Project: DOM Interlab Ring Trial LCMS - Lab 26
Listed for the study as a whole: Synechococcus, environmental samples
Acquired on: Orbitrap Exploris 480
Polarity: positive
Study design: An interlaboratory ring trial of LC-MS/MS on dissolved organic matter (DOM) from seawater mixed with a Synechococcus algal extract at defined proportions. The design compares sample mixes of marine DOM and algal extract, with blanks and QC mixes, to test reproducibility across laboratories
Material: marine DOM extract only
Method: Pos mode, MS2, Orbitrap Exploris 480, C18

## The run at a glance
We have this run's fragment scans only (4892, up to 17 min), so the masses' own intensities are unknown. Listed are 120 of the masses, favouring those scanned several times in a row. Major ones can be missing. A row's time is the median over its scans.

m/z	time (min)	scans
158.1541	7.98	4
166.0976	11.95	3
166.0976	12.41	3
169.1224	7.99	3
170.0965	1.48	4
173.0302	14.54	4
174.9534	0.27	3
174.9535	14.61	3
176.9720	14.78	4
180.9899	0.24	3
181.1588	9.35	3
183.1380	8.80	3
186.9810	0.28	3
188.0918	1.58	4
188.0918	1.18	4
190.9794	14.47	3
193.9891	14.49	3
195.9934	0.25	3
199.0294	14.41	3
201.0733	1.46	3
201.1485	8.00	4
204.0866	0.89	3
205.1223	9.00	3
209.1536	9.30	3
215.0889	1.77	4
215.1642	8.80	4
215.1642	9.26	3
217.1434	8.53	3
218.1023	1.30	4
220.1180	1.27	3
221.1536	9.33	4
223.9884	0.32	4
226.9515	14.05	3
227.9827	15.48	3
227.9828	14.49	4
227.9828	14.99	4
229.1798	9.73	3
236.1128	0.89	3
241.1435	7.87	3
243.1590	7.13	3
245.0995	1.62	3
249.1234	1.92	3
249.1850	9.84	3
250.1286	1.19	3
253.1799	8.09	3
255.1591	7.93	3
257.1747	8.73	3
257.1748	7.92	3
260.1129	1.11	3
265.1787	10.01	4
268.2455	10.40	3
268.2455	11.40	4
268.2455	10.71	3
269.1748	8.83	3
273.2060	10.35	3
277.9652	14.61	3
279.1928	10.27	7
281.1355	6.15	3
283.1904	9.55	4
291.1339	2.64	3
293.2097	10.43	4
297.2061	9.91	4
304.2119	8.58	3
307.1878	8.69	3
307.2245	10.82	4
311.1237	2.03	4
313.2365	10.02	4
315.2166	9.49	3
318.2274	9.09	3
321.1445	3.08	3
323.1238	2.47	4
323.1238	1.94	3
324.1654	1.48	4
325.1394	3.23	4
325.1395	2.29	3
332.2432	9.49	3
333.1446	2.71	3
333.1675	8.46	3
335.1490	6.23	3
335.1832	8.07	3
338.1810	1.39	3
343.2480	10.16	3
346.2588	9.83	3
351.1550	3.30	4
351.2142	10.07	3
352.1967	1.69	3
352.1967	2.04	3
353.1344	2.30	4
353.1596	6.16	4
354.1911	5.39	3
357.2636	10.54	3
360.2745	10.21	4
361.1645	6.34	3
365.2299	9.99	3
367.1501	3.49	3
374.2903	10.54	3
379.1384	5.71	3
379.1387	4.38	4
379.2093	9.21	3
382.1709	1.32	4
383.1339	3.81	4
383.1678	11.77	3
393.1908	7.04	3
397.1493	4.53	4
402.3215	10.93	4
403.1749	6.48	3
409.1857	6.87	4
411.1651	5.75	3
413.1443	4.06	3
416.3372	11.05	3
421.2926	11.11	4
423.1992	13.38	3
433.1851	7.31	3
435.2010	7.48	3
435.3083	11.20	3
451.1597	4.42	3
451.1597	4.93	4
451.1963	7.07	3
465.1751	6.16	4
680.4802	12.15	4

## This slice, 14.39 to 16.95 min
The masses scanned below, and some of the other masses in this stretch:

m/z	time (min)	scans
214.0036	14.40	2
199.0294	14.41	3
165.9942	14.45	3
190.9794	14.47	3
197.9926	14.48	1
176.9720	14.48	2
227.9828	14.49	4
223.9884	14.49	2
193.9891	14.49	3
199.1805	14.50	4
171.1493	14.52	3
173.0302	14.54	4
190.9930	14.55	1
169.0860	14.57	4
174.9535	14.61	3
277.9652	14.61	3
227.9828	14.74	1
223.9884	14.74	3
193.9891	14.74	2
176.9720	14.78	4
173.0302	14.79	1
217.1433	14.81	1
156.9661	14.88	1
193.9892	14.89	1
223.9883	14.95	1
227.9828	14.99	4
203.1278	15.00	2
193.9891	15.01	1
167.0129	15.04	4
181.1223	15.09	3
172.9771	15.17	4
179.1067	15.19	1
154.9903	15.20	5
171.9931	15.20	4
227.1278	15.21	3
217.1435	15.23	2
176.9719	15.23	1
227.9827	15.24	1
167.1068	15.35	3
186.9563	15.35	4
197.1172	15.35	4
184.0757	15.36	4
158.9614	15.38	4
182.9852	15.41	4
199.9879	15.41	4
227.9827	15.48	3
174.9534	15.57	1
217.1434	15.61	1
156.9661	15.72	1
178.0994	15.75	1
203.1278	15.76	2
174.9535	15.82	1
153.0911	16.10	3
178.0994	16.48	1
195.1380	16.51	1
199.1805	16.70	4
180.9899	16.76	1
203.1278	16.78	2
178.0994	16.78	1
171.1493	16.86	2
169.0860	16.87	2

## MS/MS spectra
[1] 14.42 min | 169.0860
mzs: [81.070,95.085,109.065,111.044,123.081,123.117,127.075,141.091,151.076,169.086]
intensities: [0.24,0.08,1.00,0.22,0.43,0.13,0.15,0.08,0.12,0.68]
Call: C9H13O3+; most likely C9H12O3 as [M+H]+. No structure assigned.
Ranked candidates for C9H12O3 [M+H]+:
- 3-methyl-2-(3-oxobutyl)-2H-furan-5-one, CC(=O)CCC1OC(=O)C=C1C: 27%
- 3,5-dimethyl-5-(2-oxopropyl)furan-2-one, CC(=O)CC1(C)C=C(C)C(=O)O1: 14%
- CC(=O)CCC1=C(C)COC1=O (in silico): 5%
- something else: 54%
Peak formulas, by exact mass:
- m/z 81.070 C6H9+ loss of C3H4O3
- m/z 95.085 C7H11+ loss of C2H2O3
- m/z 109.065 C7H9O+ loss of C2H4O2
- m/z 111.044 C6H7O2+ loss of C3H6O
- m/z 123.081 C8H11O+ loss of CH2O2
- m/z 127.075 C7H11O2+ loss of C2H2O
- m/z 141.091 C8H13O2+ loss of CO
- m/z 151.076 C9H11O2+ loss of H2O
- m/z 169.086 precursor

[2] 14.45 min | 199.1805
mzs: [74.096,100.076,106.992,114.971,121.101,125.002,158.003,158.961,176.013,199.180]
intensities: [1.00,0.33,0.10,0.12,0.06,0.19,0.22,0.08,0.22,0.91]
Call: C11H23N2O+; most likely C11H22N2O as [M+H]+. No structure assigned. Class: Organic carbonic acids and derivatives.
Ranked candidates for C11H22N2O [M+H]+:
- 3-cyclohexyl-1,1-diethylurea, CCN(CC)C(=O)NC1CCCCC1: 31%
- something else: 69%
Peak formulas, by exact mass:
- m/z 74.096 C4H12N+
- m/z 100.076 C5H10NO+ loss of C6H13N
- m/z 121.101 C9H13+
- m/z 199.180 precursor

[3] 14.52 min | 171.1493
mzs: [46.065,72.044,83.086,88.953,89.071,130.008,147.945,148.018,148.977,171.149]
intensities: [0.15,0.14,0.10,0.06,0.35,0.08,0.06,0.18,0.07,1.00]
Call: C9H19N2O+; most likely C9H18N2O as [M+H]+. No structure assigned.
Ranked candidates for C9H18N2O [M+H]+:
- 3-Cyclohexyl-1,1-dimethylurea, CN(C)C(=O)NC1CCCCC1: 44%
- something else: 56%
Peak formulas, by exact mass:
- m/z 46.065 C2H8N+
- m/z 72.044 C3H6NO+ loss of C6H13N
- m/z 83.086 C6H11+ loss of C3H8N2O
- m/z 89.071 C3H9N2O+ loss of C6H10
- m/z 171.149 precursor

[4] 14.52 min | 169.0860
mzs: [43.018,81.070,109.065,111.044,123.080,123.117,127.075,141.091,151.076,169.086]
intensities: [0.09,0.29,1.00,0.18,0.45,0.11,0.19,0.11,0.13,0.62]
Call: C9H13O3+; most likely C9H12O3 as [M+H]+. No structure assigned.
Ranked candidates for C9H12O3 [M+H]+:
- 3-methyl-2-(3-oxobutyl)-2H-furan-5-one, CC(=O)CCC1OC(=O)C=C1C: 27%
- 3,5-dimethyl-5-(2-oxopropyl)furan-2-one, CC(=O)CC1(C)C=C(C)C(=O)O1: 14%
- CC(=O)CCC1=C(C)COC1=O (in silico): 5%
- something else: 54%
Peak formulas, by exact mass:
- m/z 43.018 C2H3O+
- m/z 81.070 C6H9+ loss of C3H4O3
- m/z 109.065 C7H9O+ loss of C2H4O2
- m/z 111.044 C6H7O2+ loss of C3H6O
- m/z 123.080 C8H11O+ loss of CH2O2
- m/z 127.075 C7H11O2+ loss of C2H2O
- m/z 141.091 C8H13O2+ loss of CO
- m/z 151.076 C9H11O2+ loss of H2O
- m/z 169.086 precursor

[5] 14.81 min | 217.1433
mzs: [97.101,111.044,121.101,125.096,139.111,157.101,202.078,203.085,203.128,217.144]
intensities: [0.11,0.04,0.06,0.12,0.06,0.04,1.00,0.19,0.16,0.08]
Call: Composition C11H21O4+; not identified further. Much of the strong signal is not assigned to this ion.

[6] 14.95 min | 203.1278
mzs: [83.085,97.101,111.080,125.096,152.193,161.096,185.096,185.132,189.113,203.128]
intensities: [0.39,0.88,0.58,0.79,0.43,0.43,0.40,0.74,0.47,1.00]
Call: Tentative composition C10H19O4+.
Peak formulas, by exact mass:
- m/z 83.085 C6H11+
- m/z 97.101 C7H13+
- m/z 111.080 C7H11O+ loss of C3H8O3
- m/z 125.096 C8H13O+ loss of C2H6O3
- m/z 189.113 C9H17O4+ loss of CH2
- m/z 203.128 precursor

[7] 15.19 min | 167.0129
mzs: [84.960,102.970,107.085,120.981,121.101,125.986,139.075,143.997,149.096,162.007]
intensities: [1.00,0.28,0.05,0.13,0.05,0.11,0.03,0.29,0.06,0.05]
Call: Reads as inorganic or metal-containing ion.

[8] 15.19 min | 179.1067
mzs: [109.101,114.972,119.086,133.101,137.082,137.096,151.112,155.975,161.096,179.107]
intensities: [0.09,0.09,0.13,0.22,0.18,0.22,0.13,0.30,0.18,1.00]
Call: Composition C11H15O2+; not identified further.
Peak formulas, by exact mass:
- m/z 109.101 C8H13+ loss of C3H2O2
- m/z 119.086 C9H11+ loss of C2H4O2
- m/z 133.101 C10H13+ loss of CH2O2
- m/z 137.096 C9H13O+ loss of C2H2O
- m/z 151.112 C10H15O+ loss of CO
- m/z 161.096 C11H13O+ loss of H2O
- m/z 179.107 precursor

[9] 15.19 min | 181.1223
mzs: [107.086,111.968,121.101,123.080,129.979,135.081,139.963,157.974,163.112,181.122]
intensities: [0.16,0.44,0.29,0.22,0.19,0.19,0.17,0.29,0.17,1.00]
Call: C11H17O2+; most likely C11H16O2 as [M+H]+. No structure assigned.
Ranked candidates for C11H16O2 [M+H]+:
- Dihydroactinidiolide, CC1(C)CCCC2(C)OC(=O)C=C12: 23%
- something else: 77%
Peak formulas, by exact mass:
- m/z 107.086 C8H11+ loss of C3H6O2
- m/z 121.101 C9H13+ loss of C2H4O2
- m/z 123.080 C8H11O+ loss of C3H6O
- m/z 135.081 C9H11O+ loss of C2H6O
- m/z 163.112 C11H15O+ loss of H2O
- m/z 181.122 precursor

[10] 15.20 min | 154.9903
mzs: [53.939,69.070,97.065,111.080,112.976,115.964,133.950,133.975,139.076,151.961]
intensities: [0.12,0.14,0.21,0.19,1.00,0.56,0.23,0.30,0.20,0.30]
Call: Reads as inorganic or metal-containing ion.

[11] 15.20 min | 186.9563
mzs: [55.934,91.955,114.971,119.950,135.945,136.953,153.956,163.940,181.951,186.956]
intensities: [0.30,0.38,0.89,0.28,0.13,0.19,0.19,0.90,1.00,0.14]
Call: Reads as inorganic or metal-containing ion.

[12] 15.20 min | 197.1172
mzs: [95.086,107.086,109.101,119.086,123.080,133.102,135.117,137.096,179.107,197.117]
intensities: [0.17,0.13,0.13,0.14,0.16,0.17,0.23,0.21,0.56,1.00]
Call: [M+H]+ of C11H16O3; probably Loliolide, CC1(C)CC(O)CC2(C)OC(=O)C=C12 or a near isomer. Class: Benzofurans.
Ranked candidates for C11H16O3 [M+H]+:
- Loliolide, CC1(C)CC(O)CC2(C)OC(=O)C=C12: 34%
- something else: 66%
Peak formulas, by exact mass:
- m/z 95.086 C7H11+
- m/z 107.086 C8H11+ loss of C3H6O3
- m/z 109.101 C8H13+ loss of C3H4O3
- m/z 119.086 C9H11+ loss of C2H6O3
- m/z 123.080 C8H11O+ loss of C3H6O2
- m/z 133.102 C10H13+ loss of CH2O2 + H2O
- m/z 135.117 C10H15+ loss of CH2O3
- m/z 137.096 C9H13O+ loss of C2H4O2
- m/z 179.107 C11H15O2+ loss of H2O
- m/z 197.117 precursor

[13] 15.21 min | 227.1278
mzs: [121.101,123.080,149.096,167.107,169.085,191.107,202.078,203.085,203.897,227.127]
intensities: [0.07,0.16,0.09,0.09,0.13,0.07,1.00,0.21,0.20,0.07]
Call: C12H19O4+; most likely C12H18O4 as [M+H]+. No structure assigned. Much of the strong signal is not assigned to this ion.

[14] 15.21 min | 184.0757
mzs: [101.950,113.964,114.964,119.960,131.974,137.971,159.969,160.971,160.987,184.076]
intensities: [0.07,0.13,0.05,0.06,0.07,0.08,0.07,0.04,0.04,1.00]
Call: Reads as inorganic or metal-containing ion.

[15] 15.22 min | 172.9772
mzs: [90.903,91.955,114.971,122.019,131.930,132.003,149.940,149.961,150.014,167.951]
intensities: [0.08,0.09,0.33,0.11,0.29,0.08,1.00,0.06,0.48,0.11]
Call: Reads as inorganic or metal-containing ion.

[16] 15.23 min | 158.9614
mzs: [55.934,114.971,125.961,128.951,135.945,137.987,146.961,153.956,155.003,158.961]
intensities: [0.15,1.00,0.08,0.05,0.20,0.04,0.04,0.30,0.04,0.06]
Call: Reads as salt cluster ion.

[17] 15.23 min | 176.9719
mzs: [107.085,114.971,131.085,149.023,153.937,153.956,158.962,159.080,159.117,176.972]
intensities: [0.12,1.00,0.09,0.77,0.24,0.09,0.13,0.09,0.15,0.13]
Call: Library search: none. No formula scored well. Losses from the precursor: H2O to 158.962.

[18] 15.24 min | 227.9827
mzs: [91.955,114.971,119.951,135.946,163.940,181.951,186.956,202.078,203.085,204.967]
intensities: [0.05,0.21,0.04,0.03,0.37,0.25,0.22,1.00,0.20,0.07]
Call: Reads as inorganic or metal-containing ion.

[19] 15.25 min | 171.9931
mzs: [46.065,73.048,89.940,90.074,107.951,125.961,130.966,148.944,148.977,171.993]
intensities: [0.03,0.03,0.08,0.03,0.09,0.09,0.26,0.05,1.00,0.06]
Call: Reads as inorganic or metal-containing ion.

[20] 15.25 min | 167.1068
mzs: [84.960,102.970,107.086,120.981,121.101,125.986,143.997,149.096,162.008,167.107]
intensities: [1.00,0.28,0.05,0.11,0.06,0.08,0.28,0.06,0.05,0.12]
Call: Tentative composition C10H15O2+. Much of the strong signal is not assigned to this ion.

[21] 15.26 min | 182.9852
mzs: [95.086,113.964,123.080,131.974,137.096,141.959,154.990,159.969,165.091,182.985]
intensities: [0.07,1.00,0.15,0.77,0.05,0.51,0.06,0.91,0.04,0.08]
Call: Reads as inorganic or metal-containing ion. A better scan would help confirm this.

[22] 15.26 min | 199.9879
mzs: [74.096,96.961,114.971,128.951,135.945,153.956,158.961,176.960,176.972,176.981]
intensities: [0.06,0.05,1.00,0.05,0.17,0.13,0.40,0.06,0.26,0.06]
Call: Reads as inorganic or metal-containing ion.

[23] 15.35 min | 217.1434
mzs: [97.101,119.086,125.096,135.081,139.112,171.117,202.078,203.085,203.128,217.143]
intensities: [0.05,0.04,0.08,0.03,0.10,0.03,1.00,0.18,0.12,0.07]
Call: Composition C11H21O4+; not identified further. Much of the strong signal is not assigned to this ion.

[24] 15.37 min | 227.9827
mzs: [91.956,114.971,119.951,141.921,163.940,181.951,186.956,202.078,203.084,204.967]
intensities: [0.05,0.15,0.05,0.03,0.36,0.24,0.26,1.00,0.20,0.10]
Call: Reads as inorganic or metal-containing ion.

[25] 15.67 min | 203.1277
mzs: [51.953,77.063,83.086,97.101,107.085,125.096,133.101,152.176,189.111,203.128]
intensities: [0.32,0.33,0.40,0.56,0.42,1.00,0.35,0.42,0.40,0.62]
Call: Tentative composition C10H19O4+. Possibly formed in the source.

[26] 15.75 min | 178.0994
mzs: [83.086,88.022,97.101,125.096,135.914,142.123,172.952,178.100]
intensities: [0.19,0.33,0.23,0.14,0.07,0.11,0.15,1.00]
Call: Tentative composition C8H17ClNO+. This spectrum alone may not be enough to confirm it.

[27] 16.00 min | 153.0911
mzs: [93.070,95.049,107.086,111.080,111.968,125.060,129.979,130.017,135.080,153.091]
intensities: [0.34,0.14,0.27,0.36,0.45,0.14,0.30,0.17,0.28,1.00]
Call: Composition C9H13O2+; not identified further.
Peak formulas, by exact mass:
- m/z 93.070 C7H9+ loss of C2H4O2
- m/z 95.049 C6H7O+ loss of C3H6O
- m/z 107.086 C8H11+ loss of CH2O2
- m/z 111.080 C7H11O+ loss of C2H2O
- m/z 125.060 C7H9O2+ loss of C2H4
- m/z 135.080 C9H11O+ loss of H2O
- m/z 153.091 precursor

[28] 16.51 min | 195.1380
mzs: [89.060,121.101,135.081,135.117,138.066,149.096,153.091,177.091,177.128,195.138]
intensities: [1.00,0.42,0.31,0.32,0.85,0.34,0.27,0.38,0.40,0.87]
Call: C12H19O2+; most likely C12H18O2 as [M+H]+. No structure assigned.
Peak formulas, by exact mass:
- m/z 121.101 C9H13+ loss of C3H6O2
- m/z 135.081 C9H11O+ loss of C3H8O
- m/z 135.117 C10H15+ loss of C2H4O2
- m/z 149.096 C10H13O+ loss of C2H6O
- m/z 153.091 C9H13O2+ loss of C3H6
- m/z 177.128 C12H17O+ loss of H2O
- m/z 195.138 precursor

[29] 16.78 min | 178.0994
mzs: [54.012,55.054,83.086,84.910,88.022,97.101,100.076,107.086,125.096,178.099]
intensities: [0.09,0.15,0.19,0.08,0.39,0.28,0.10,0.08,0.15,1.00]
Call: Tentative composition C8H17ClNO+. This spectrum alone may not be enough to confirm it.

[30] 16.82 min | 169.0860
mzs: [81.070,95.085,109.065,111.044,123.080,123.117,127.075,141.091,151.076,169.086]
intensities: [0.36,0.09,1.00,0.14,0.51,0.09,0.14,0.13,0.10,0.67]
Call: Level 3: related to the [M+H-H2O]+ ion of Vanylglycol, COc1cc(C(O)CO)ccc1O, with +H2 (+2.0157 Da). That gives C9H13O3+. The formula is firmer than the structure.
Peak formulas, by exact mass:
- m/z 81.070 C6H9+ loss of C3H4O3
- m/z 95.085 C7H11+ loss of C2H2O3
- m/z 109.065 C7H9O+ loss of C2H4O2
- m/z 111.044 C6H7O2+ loss of C3H6O
- m/z 123.080 C8H11O+ loss of CH2O2
- m/z 127.075 C7H11O2+ loss of C2H2O
- m/z 141.091 C8H13O2+ loss of CO
- m/z 151.076 C9H11O2+ loss of H2O
- m/z 169.086 precursor

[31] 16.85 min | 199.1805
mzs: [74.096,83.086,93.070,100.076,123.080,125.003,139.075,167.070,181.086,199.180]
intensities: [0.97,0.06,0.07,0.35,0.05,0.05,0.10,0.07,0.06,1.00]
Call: C11H23N2O+; most likely C11H22N2O as [M+H]+. No structure assigned. Class: Organic carbonic acids and derivatives.
Ranked candidates for C11H22N2O [M+H]+:
- 3-cyclohexyl-1,1-diethylurea, CCN(CC)C(=O)NC1CCCCC1: 24%
- 3-(cyclopentylmethyl)-1,1-diethylurea, CCN(CC)C(=O)NCC1CCCC1: 6%
- something else: 70%
Peak formulas, by exact mass:
- m/z 74.096 C4H12N+
- m/z 83.086 C6H11+
- m/z 93.070 C7H9+
- m/z 100.076 C5H10NO+ loss of C6H13N
- m/z 199.180 precursor

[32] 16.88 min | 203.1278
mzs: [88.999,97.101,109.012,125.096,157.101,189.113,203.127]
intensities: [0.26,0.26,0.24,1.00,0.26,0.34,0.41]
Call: Composition C10H19O4+; not identified further.
Peak formulas, by exact mass:
- m/z 97.101 C7H13+
- m/z 125.096 C8H13O+ loss of C2H6O3
- m/z 189.113 C9H17O4+ loss of CH2
- m/z 203.127 precursor

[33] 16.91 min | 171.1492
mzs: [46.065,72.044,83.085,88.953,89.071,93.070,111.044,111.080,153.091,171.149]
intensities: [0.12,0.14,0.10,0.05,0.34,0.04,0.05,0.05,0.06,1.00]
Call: C9H19N2O+; most likely C9H18N2O as [M+H]+. No structure assigned.
Ranked candidates for C9H18N2O [M+H]+:
- 3-Cyclohexyl-1,1-dimethylurea, CN(C)C(=O)NC1CCCCC1: 44%
- something else: 56%
Peak formulas, by exact mass:
- m/z 46.065 C2H8N+
- m/z 72.044 C3H6NO+ loss of C6H13N
- m/z 83.085 C6H11+ loss of C3H8N2O
- m/z 89.071 C3H9N2O+ loss of C6H10
- m/z 93.070 C7H9+
- m/z 111.080 C7H11O+ loss of C2H8N2
- m/z 171.149 precursor

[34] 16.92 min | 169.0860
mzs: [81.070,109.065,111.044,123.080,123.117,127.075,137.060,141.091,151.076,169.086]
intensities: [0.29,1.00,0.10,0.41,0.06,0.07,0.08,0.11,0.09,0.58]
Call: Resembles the [M+H-H2O]+ spectrum of Vanylglycol (COc1cc(C(O)CO)ccc1O, m/z 167.0703); the precursor differs by +H2. That gives C9H13O3+. Treat the relationship as a lead only.
Peak formulas, by exact mass:
- m/z 81.070 C6H9+ loss of C3H4O3
- m/z 109.065 C7H9O+ loss of C2H4O2
- m/z 111.044 C6H7O2+ loss of C3H6O
- m/z 123.080 C8H11O+ loss of CH2O2
- m/z 127.075 C7H11O2+ loss of C2H2O
- m/z 137.060 C8H9O2+ loss of CH4O
- m/z 151.076 C9H11O2+ loss of H2O
- m/z 169.086 precursor

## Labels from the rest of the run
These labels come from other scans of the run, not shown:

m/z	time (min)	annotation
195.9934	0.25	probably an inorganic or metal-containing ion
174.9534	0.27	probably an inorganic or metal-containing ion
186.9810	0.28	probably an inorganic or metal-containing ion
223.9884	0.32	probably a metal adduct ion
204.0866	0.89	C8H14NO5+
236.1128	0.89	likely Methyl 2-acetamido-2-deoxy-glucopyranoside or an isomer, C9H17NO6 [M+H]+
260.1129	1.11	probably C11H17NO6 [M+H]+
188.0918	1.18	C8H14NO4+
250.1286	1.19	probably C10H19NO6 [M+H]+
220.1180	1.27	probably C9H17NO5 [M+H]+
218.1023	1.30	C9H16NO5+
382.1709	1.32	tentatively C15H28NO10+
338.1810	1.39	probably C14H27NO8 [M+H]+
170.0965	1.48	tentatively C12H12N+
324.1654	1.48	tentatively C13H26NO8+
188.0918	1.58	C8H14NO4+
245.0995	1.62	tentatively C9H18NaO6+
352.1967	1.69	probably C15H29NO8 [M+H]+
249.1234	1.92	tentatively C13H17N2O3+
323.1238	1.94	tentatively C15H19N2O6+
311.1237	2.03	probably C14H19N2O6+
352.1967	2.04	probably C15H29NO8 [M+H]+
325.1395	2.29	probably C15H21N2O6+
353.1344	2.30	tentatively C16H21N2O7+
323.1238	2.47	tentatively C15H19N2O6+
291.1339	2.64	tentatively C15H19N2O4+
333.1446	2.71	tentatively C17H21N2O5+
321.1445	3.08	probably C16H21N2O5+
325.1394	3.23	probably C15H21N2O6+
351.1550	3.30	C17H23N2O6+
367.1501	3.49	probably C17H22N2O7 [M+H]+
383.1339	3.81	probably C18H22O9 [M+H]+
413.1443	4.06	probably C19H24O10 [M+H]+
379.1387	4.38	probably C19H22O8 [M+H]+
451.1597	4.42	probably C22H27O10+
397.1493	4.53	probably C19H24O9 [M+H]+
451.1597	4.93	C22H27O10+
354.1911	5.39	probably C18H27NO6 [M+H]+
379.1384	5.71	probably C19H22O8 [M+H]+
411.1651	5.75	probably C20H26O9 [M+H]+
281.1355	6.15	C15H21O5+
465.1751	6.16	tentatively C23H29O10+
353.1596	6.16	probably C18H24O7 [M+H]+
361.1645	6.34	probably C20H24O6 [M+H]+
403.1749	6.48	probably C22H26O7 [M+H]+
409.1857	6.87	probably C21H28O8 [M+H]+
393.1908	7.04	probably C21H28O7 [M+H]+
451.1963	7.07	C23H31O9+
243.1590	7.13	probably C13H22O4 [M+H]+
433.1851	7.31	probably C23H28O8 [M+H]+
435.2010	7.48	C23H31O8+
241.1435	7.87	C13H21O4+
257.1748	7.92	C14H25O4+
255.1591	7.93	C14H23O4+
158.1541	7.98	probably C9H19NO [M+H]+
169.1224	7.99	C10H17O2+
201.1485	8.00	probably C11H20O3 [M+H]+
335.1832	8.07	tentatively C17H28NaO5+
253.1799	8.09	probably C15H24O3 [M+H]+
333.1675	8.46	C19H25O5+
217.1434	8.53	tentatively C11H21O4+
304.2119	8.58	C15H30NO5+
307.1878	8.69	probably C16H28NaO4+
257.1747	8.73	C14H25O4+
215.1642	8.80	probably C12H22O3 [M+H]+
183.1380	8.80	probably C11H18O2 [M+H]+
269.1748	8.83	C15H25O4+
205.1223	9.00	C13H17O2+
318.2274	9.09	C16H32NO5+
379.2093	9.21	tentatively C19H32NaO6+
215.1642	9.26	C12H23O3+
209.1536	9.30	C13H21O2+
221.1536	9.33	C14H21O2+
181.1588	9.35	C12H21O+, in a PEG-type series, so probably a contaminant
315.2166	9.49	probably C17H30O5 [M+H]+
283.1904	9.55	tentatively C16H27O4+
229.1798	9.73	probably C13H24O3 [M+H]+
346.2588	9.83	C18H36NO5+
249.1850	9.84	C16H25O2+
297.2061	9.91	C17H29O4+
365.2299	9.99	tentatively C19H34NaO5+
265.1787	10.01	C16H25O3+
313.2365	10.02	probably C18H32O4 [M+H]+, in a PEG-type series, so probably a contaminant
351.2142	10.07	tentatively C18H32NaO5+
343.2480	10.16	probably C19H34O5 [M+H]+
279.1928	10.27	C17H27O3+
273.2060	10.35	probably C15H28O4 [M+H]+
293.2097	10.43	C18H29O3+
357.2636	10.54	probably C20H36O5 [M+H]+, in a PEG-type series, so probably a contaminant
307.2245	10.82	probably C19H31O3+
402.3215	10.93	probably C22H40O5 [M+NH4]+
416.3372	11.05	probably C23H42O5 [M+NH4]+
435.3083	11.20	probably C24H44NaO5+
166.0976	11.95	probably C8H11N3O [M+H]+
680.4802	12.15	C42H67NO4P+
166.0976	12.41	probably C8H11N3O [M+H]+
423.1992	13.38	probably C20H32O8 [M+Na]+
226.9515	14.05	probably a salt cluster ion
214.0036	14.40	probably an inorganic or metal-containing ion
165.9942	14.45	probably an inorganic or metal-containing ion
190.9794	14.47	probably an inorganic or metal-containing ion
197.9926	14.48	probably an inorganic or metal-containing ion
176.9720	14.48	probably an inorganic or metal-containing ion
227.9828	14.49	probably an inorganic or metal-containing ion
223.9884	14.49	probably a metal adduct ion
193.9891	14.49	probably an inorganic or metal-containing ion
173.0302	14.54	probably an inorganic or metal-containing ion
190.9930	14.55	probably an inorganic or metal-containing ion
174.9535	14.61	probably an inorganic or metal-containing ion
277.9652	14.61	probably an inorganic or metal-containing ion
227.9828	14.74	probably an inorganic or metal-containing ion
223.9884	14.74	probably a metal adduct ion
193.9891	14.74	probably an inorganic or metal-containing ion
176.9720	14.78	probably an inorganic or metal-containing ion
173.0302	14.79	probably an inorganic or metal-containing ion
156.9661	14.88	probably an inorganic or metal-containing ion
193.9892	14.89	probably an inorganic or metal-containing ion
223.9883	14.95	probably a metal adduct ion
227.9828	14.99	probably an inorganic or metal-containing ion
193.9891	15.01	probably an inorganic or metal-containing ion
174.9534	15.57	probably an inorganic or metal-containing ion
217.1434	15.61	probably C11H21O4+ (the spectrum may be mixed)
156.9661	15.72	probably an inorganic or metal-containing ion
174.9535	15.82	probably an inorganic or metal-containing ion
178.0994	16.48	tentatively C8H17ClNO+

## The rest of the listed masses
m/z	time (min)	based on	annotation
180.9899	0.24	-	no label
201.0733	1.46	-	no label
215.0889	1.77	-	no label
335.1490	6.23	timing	probably [M+H-H2O]+ of the molecule that gives 353.1596 (C18H24O7)
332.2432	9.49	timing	probably [M+NH4]+ of the molecule that gives 315.2166 (C17H30O5)
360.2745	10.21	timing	probably [M+NH4]+ of the molecule that gives 343.2480 (C19H34O5)
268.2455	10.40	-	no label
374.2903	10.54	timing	probably [M+NH4]+ of the molecule that gives 357.2636 (C20H36O5), in a PEG-type series, so probably a contaminant
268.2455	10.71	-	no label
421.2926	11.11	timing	probably [M+Na]+ of the molecule that gives 416.3372 (C23H42O5)
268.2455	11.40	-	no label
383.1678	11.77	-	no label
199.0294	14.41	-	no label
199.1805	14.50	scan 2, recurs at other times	probably C11H22N2O [M+H]+ (perhaps background, or a peak's tail)
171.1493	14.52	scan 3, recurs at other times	probably C9H18N2O [M+H]+ (perhaps background, or a peak's tail)
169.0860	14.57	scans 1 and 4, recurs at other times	probably C9H12O3 [M+H]+ (perhaps background, or a peak's tail)
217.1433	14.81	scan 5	probably C11H21O4+ (the spectrum may be mixed)
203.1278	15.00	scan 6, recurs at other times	tentatively C10H19O4+ (perhaps background, or a peak's tail)
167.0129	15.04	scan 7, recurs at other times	probably an inorganic or metal-containing ion (perhaps background, or a peak's tail)
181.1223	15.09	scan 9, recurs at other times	probably C11H16O2 [M+H]+ (perhaps background, or a peak's tail)
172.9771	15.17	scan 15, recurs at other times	probably an inorganic or metal-containing ion (perhaps background, or a peak's tail)
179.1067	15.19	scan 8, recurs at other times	C11H15O2+ (perhaps background, or a peak's tail)
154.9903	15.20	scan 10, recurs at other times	probably an inorganic or metal-containing ion (perhaps background, or a peak's tail)
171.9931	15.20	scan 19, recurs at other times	probably an inorganic or metal-containing ion (perhaps background, or a peak's tail)
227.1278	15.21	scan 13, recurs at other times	probably C12H18O4 [M+H]+ (the spectrum may be mixed) (perhaps background, or a peak's tail)
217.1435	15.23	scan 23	probably C11H21O4+ (the spectrum may be mixed)
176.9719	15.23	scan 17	no label
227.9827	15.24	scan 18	probably an inorganic or metal-containing ion
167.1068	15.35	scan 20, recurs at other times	tentatively C10H15O2+ (the spectrum may be mixed) (perhaps background, or a peak's tail)
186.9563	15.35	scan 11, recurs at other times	probably an inorganic or metal-containing ion (perhaps background, or a peak's tail)
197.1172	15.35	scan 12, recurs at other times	likely Loliolide or an isomer, C11H16O3 [M+H]+ (perhaps background, or a peak's tail)
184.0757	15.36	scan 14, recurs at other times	probably an inorganic or metal-containing ion (perhaps background, or a peak's tail)
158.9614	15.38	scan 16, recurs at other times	probably a salt cluster ion (perhaps background, or a peak's tail)
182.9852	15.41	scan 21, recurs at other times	probably an inorganic or metal-containing ion (perhaps background, or a peak's tail)
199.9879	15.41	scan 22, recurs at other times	probably an inorganic or metal-containing ion (perhaps background, or a peak's tail)
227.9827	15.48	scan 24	probably an inorganic or metal-containing ion
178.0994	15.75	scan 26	tentatively C8H17ClNO+
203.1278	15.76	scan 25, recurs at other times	tentatively C10H19O4+ (perhaps background, or a peak's tail)
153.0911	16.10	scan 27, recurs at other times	C9H13O2+ (perhaps background, or a peak's tail)
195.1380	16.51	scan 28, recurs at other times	probably C12H18O2 [M+H]+ (perhaps background, or a peak's tail)
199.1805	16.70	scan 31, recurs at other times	probably C11H22N2O [M+H]+ (perhaps background, or a peak's tail)
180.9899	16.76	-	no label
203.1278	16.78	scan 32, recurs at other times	C10H19O4+ (perhaps background, or a peak's tail)
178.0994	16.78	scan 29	tentatively C8H17ClNO+
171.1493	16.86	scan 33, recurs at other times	probably C9H18N2O [M+H]+ (perhaps background, or a peak's tail)
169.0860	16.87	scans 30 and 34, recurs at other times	C9H13O3+ (perhaps background, or a peak's tail)

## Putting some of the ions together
- At 6.16 min, 2 masses probably come from one molecule, C18H24O7: 353.1596 [M+H]+ and 335.1490 [M+H-H2O]+.
- At 9.49 min, 2 masses probably come from one molecule, C17H30O5: 315.2166 [M+H]+ and 332.2432 [M+NH4]+.
- At 10.16 min, 2 masses probably come from one molecule, C19H34O5: 343.2480 [M+H]+ and 360.2745 [M+NH4]+.
- At 10.54 min, 2 masses probably come from one molecule, C20H36O5, in a PEG-type series, so probably a contaminant: 357.2636 [M+H]+ and 374.2903 [M+NH4]+.
- At 11.05 min, 2 masses probably come from one molecule, C23H42O5: 416.3372 [M+NH4]+ and 421.2926 [M+Na]+.